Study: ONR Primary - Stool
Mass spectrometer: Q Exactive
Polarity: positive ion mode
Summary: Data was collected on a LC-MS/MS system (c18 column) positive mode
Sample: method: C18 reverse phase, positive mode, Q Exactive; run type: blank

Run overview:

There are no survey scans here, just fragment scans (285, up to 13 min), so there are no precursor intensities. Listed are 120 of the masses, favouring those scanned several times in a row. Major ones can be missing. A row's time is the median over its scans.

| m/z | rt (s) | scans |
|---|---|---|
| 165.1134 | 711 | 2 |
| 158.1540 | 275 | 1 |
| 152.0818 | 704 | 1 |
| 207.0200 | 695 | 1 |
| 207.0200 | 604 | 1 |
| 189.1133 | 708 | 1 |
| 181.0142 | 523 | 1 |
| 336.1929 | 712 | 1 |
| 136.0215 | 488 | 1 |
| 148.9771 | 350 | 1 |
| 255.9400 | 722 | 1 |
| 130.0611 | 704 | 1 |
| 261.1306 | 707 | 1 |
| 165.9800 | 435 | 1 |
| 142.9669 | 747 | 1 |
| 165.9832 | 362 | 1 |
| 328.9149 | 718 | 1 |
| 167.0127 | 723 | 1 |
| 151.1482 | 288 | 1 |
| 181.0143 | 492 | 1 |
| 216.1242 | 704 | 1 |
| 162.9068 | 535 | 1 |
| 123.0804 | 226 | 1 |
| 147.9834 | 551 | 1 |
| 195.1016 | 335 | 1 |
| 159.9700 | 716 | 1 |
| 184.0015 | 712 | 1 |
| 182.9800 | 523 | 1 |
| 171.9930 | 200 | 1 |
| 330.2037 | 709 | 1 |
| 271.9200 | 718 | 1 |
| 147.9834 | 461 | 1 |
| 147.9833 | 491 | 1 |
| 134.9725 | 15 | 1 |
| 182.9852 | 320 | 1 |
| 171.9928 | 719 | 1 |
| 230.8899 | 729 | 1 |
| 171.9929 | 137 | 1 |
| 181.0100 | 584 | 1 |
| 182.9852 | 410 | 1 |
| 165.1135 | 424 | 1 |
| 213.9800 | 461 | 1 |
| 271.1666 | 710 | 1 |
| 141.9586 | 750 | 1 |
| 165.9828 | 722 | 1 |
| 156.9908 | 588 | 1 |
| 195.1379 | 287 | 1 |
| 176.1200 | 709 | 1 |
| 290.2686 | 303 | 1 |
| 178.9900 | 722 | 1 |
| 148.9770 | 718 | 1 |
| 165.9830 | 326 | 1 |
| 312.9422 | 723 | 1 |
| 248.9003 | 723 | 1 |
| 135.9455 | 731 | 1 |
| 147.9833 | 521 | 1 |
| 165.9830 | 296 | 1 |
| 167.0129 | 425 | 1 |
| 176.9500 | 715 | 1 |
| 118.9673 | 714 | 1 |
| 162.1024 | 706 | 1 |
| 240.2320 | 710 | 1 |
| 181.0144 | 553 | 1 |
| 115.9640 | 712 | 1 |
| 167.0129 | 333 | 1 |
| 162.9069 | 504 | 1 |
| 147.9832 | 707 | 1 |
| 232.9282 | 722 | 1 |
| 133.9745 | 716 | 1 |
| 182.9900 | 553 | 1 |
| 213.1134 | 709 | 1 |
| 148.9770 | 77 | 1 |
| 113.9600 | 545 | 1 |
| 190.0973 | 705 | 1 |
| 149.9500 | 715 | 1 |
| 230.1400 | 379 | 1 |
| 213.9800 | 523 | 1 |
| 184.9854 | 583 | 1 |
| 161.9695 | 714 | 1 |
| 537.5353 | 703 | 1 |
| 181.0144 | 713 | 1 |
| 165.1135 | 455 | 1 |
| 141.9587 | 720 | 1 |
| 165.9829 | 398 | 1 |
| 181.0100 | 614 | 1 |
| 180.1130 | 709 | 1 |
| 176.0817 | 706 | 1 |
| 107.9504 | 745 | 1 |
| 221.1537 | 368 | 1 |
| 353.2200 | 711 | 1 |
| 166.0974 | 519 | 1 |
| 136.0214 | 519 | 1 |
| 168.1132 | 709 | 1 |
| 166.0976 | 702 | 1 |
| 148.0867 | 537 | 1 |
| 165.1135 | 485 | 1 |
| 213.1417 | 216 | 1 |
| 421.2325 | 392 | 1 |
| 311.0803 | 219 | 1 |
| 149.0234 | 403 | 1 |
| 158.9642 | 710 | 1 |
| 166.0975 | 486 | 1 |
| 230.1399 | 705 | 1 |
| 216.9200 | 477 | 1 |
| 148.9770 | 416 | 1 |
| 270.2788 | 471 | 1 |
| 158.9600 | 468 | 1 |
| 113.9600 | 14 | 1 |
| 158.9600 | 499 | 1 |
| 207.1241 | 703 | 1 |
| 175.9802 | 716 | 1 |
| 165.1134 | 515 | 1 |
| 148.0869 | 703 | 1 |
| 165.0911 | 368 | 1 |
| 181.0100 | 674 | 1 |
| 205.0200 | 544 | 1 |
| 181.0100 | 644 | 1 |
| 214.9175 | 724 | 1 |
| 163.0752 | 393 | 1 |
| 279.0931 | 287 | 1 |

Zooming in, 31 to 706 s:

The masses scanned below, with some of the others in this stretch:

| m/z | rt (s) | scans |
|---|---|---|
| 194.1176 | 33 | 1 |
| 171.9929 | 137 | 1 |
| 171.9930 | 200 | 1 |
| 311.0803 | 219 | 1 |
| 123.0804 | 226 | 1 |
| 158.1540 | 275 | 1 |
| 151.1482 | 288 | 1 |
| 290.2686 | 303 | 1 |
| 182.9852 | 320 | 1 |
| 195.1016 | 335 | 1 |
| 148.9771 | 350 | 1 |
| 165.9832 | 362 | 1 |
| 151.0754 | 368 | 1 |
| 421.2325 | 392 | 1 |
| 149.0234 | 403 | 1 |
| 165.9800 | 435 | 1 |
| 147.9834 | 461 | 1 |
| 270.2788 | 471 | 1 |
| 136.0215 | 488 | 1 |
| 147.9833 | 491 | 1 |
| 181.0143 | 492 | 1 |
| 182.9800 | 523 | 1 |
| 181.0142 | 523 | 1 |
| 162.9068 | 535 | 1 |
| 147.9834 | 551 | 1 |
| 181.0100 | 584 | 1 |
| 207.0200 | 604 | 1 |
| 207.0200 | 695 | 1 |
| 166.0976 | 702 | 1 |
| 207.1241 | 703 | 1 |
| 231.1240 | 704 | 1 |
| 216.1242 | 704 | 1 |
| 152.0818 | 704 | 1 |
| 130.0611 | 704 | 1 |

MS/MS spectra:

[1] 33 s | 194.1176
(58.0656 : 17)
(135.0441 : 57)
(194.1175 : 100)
C11H16NO2+; most likely C11H15NO2 as [M+H]+. No structure assigned.
Peak assignments: 58.0656: C3H8N+ loss of C8H8O2 | 135.0441: C8H7O2+ loss of C3H9N | 194.1175: C11H16NO2+ (precursor)
Ranked candidates for C11H15NO2 [M+H]+: 1,3-Benzodioxolylbutanamine, CCC(N)Cc1ccc2c(c1)OCO2: 0.11 | CNC(C)Cc1cccc(C(=O)O)c1 (in silico): 0.07 | 3-[[ethyl(methyl)amino]methyl]benzoic acid, CCN(C)Cc1cccc(C(=O)O)c1: 0.06 | none of these: 0.76

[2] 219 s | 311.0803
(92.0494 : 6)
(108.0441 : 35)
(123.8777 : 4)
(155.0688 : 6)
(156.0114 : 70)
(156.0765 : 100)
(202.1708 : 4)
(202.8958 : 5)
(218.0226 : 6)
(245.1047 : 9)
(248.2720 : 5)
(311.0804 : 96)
Sulfadimethoxine, C12H14N4O4S, [M+H]+, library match (level 2). SMILES S(=O)(=O)(Nc1cc(OC)nc(OC)n1)c1ccc(N)cc1 Ambiguous: Sulfadoxine (COc1ncnc(NS(=O)(=O)c2ccc(N)cc2)c1OC) fits too. Class: Benzenoids > Benzene and substituted derivatives.
Peak assignments: 92.0494: C6H6N+ | 108.0441: C6H6NO+ | 156.0114: C6H6NO2S+ loss of C6H9N3O2 | 156.0765: C6H10N3O2+ loss of C6H5NO2S | 218.0226: C6H8N3O4S+ loss of C6H7N | 311.0804: C12H15N4O4S+ (precursor)

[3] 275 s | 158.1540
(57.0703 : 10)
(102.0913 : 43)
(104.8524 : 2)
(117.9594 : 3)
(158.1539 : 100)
C9H20NO+; most likely C9H19NO as [M+H]+. No structure assigned.
Peak assignments: 57.0703: C4H9+ loss of C5H11NO | 102.0913: C5H12NO+ loss of C4H8 | 158.1539: C9H20NO+ (precursor)

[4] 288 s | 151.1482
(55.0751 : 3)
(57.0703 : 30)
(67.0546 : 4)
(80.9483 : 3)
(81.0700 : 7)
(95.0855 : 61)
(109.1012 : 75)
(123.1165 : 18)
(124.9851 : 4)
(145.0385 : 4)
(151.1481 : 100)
Ion formula C11H19+; adduct and structure open.
Peak assignments: 57.0703: C4H9+ loss of C7H10 | 67.0546: C5H7+ loss of C6H12 | 81.0700: C6H9+ loss of C5H10 | 95.0855: C7H11+ loss of C4H8 | 109.1012: C8H13+ loss of C3H6 | 123.1165: C9H15+ loss of C2H4 | 151.1481: C11H19+ (precursor)

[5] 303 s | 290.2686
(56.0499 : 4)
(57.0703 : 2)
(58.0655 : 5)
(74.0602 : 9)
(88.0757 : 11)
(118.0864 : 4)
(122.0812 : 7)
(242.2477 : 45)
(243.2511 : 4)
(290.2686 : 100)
C16H36NO3+; most likely C16H35NO3 as [M+H]+. No structure assigned. Likely class: Organonitrogen compounds.
Peak assignments: 56.0499: C3H6N+ | 57.0703: C4H9+ | 58.0655: C3H8N+ | 74.0602: C3H8NO+ | 88.0757: C4H10NO+ | 118.0864: C5H12NO2+ loss of C11H24O | 122.0812: C4H12NO3+ loss of C12H24 | 242.2477: C15H32NO+ loss of CH4O2 | 290.2686: C16H36NO3+ (precursor)
Ranked candidates for C16H35NO3 [M+H]+: N,N-bis(2-hydroxyethyl)dodecan-1-amine oxide, CCCCCCCCCCCC[N+]([O-])(CCO)CCO: 0.49 | none of these: 0.51

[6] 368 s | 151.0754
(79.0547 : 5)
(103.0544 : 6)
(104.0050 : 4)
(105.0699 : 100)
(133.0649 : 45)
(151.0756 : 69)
C9H11O2+; most likely C9H10O2 as [M+H]+. No structure assigned.
Peak assignments: 79.0547: C6H7+ loss of C3H4O2 | 103.0544: C8H7+ loss of CH4O2 | 105.0699: C8H9+ loss of CH2O2 | 133.0649: C9H9O+ loss of H2O | 151.0756: C9H11O2+ (precursor)

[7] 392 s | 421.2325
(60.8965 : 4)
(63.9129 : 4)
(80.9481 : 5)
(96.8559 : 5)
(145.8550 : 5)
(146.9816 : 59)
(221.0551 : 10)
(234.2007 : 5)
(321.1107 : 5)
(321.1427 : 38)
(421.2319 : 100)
C18H39NaO7P+; most likely C18H39O7P as [M+Na]+. No structure assigned. Likely class: Organic phosphoric acids and derivatives.
Peak assignments: 146.9816: C2H5NaO4P+ | 221.0551: C6H15NaO5P+ | 321.1427: C12H27NaO6P+ loss of C6H12O | 421.2319: C18H39NaO7P+ (precursor)
Ranked candidates for C18H39O7P [M+Na]+: Tri(butoxyethyl)phosphate, CCCCOCCOP(=O)(OCCOCCCC)OCCOCCCC: 0.17 | none of these: 0.83

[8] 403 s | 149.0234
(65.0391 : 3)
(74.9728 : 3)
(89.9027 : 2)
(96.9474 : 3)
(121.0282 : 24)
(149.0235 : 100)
Ion formula C8H5O3+; adduct and structure open.
Peak assignments: 65.0391: C5H5+ loss of C3O3 | 121.0282: C7H5O2+ loss of CO | 149.0235: C8H5O3+ (precursor)

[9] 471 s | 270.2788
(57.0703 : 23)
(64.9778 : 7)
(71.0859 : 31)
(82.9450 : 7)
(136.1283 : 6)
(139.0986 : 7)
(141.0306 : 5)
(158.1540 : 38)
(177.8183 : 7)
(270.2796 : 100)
C17H36NO+; most likely C17H35NO as [M+H]+. No structure assigned.
Peak assignments: 57.0703: C4H9+ | 71.0859: C5H11+ loss of C12H25NO | 158.1540: C9H20NO+ loss of C8H16 | 270.2796: C17H36NO+ (precursor)
Ranked candidates for C17H35NO [M+H]+: N,N-bis(2-ethylhexyl)formamide, CCCCC(CC)CN(C=O)CC(CC)CCCC: 0.28 | N,N-dioctylformamide, CCCCCCCCN(C=O)CCCCCCCC: 0.06 | N-octylnonanamide, CCCCCCCCNC(=O)CCCCCCCC: 0.04 | none of these: 0.62

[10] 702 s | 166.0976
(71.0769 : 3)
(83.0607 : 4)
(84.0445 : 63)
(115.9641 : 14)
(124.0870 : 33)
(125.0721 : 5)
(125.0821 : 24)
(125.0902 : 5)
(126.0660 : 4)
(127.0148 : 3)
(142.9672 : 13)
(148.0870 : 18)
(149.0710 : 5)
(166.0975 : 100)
Ion formula C8H12N3O+; adduct and structure open.
Peak assignments: 83.0607: C4H7N2+ loss of C4H5NO | 84.0445: C4H6NO+ loss of C4H6N2 | 124.0870: C6H10N3+ loss of C2H2O | 126.0660: C5H8N3O+ loss of C3H4 | 148.0870: C8H10N3+ loss of H2O | 149.0710: C8H9N2O+ loss of NH3 | 166.0975: C8H12N3O+ (precursor)

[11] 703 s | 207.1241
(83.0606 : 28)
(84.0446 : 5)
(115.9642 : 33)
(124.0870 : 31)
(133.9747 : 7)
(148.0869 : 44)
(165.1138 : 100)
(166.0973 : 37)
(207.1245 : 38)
Ion formula C10H15N4O+; adduct and structure open.
Peak assignments: 83.0606: C4H7N2+ loss of C6H8N2O | 84.0446: C4H6NO+ loss of C6H9N3 | 124.0870: C6H10N3+ loss of C4H5NO | 148.0869: C8H10N3+ loss of C2H5NO | 165.1138: C8H13N4+ loss of C2H2O | 166.0973: C8H12N3O+ loss of C2H3N | 207.1245: C10H15N4O+ (precursor)

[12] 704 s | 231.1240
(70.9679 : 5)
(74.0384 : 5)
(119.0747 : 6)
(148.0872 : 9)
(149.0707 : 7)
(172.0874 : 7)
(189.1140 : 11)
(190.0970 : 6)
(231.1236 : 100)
Ion formula C12H15N4O+; adduct and structure open.
Peak assignments: 148.0872: C8H10N3+ loss of C4H5NO | 149.0707: C8H9N2O+ loss of C4H6N2 | 172.0874: C10H10N3+ loss of C2H5NO | 189.1140: C10H13N4+ loss of C2H2O | 190.0970: C10H12N3O+ loss of C2H3N | 231.1236: C12H15N4O+ (precursor)

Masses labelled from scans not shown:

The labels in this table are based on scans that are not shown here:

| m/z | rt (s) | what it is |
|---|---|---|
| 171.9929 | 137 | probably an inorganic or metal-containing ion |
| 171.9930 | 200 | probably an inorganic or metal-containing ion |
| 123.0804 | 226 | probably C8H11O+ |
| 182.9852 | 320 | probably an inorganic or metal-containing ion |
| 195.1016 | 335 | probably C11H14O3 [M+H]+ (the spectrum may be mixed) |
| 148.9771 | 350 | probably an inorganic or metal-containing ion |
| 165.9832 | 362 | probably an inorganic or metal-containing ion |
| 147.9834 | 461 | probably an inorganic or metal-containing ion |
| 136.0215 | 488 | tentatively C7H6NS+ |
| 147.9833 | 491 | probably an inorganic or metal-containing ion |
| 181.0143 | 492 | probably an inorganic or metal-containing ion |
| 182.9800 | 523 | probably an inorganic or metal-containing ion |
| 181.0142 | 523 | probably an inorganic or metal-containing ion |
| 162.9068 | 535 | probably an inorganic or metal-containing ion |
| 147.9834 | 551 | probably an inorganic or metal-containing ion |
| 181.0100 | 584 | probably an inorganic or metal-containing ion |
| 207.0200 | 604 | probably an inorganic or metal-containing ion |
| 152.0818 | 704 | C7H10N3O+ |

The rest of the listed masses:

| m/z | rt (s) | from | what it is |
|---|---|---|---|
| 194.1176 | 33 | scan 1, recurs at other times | probably C11H15NO2 [M+H]+ (perhaps background, or a peak's tail) |
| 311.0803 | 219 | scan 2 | putatively Sulfadimethoxine or an isomer, C12H14N4O4S [M+H]+, often an added standard |
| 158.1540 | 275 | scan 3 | probably C9H19NO [M+H]+ |
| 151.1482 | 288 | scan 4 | C11H19+ |
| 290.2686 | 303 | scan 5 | probably C16H35NO3 [M+H]+ |
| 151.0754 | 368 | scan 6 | probably C9H10O2 [M+H]+ |
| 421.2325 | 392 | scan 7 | probably C18H39O7P [M+Na]+ |
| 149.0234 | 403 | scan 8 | C8H5O3+ |
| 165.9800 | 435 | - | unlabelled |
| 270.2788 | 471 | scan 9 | probably C17H35NO [M+H]+ |
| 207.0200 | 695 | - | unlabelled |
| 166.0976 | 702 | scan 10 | C8H12N3O+ |
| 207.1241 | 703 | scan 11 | C10H15N4O+ |
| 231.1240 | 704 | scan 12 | C12H15N4O+ |
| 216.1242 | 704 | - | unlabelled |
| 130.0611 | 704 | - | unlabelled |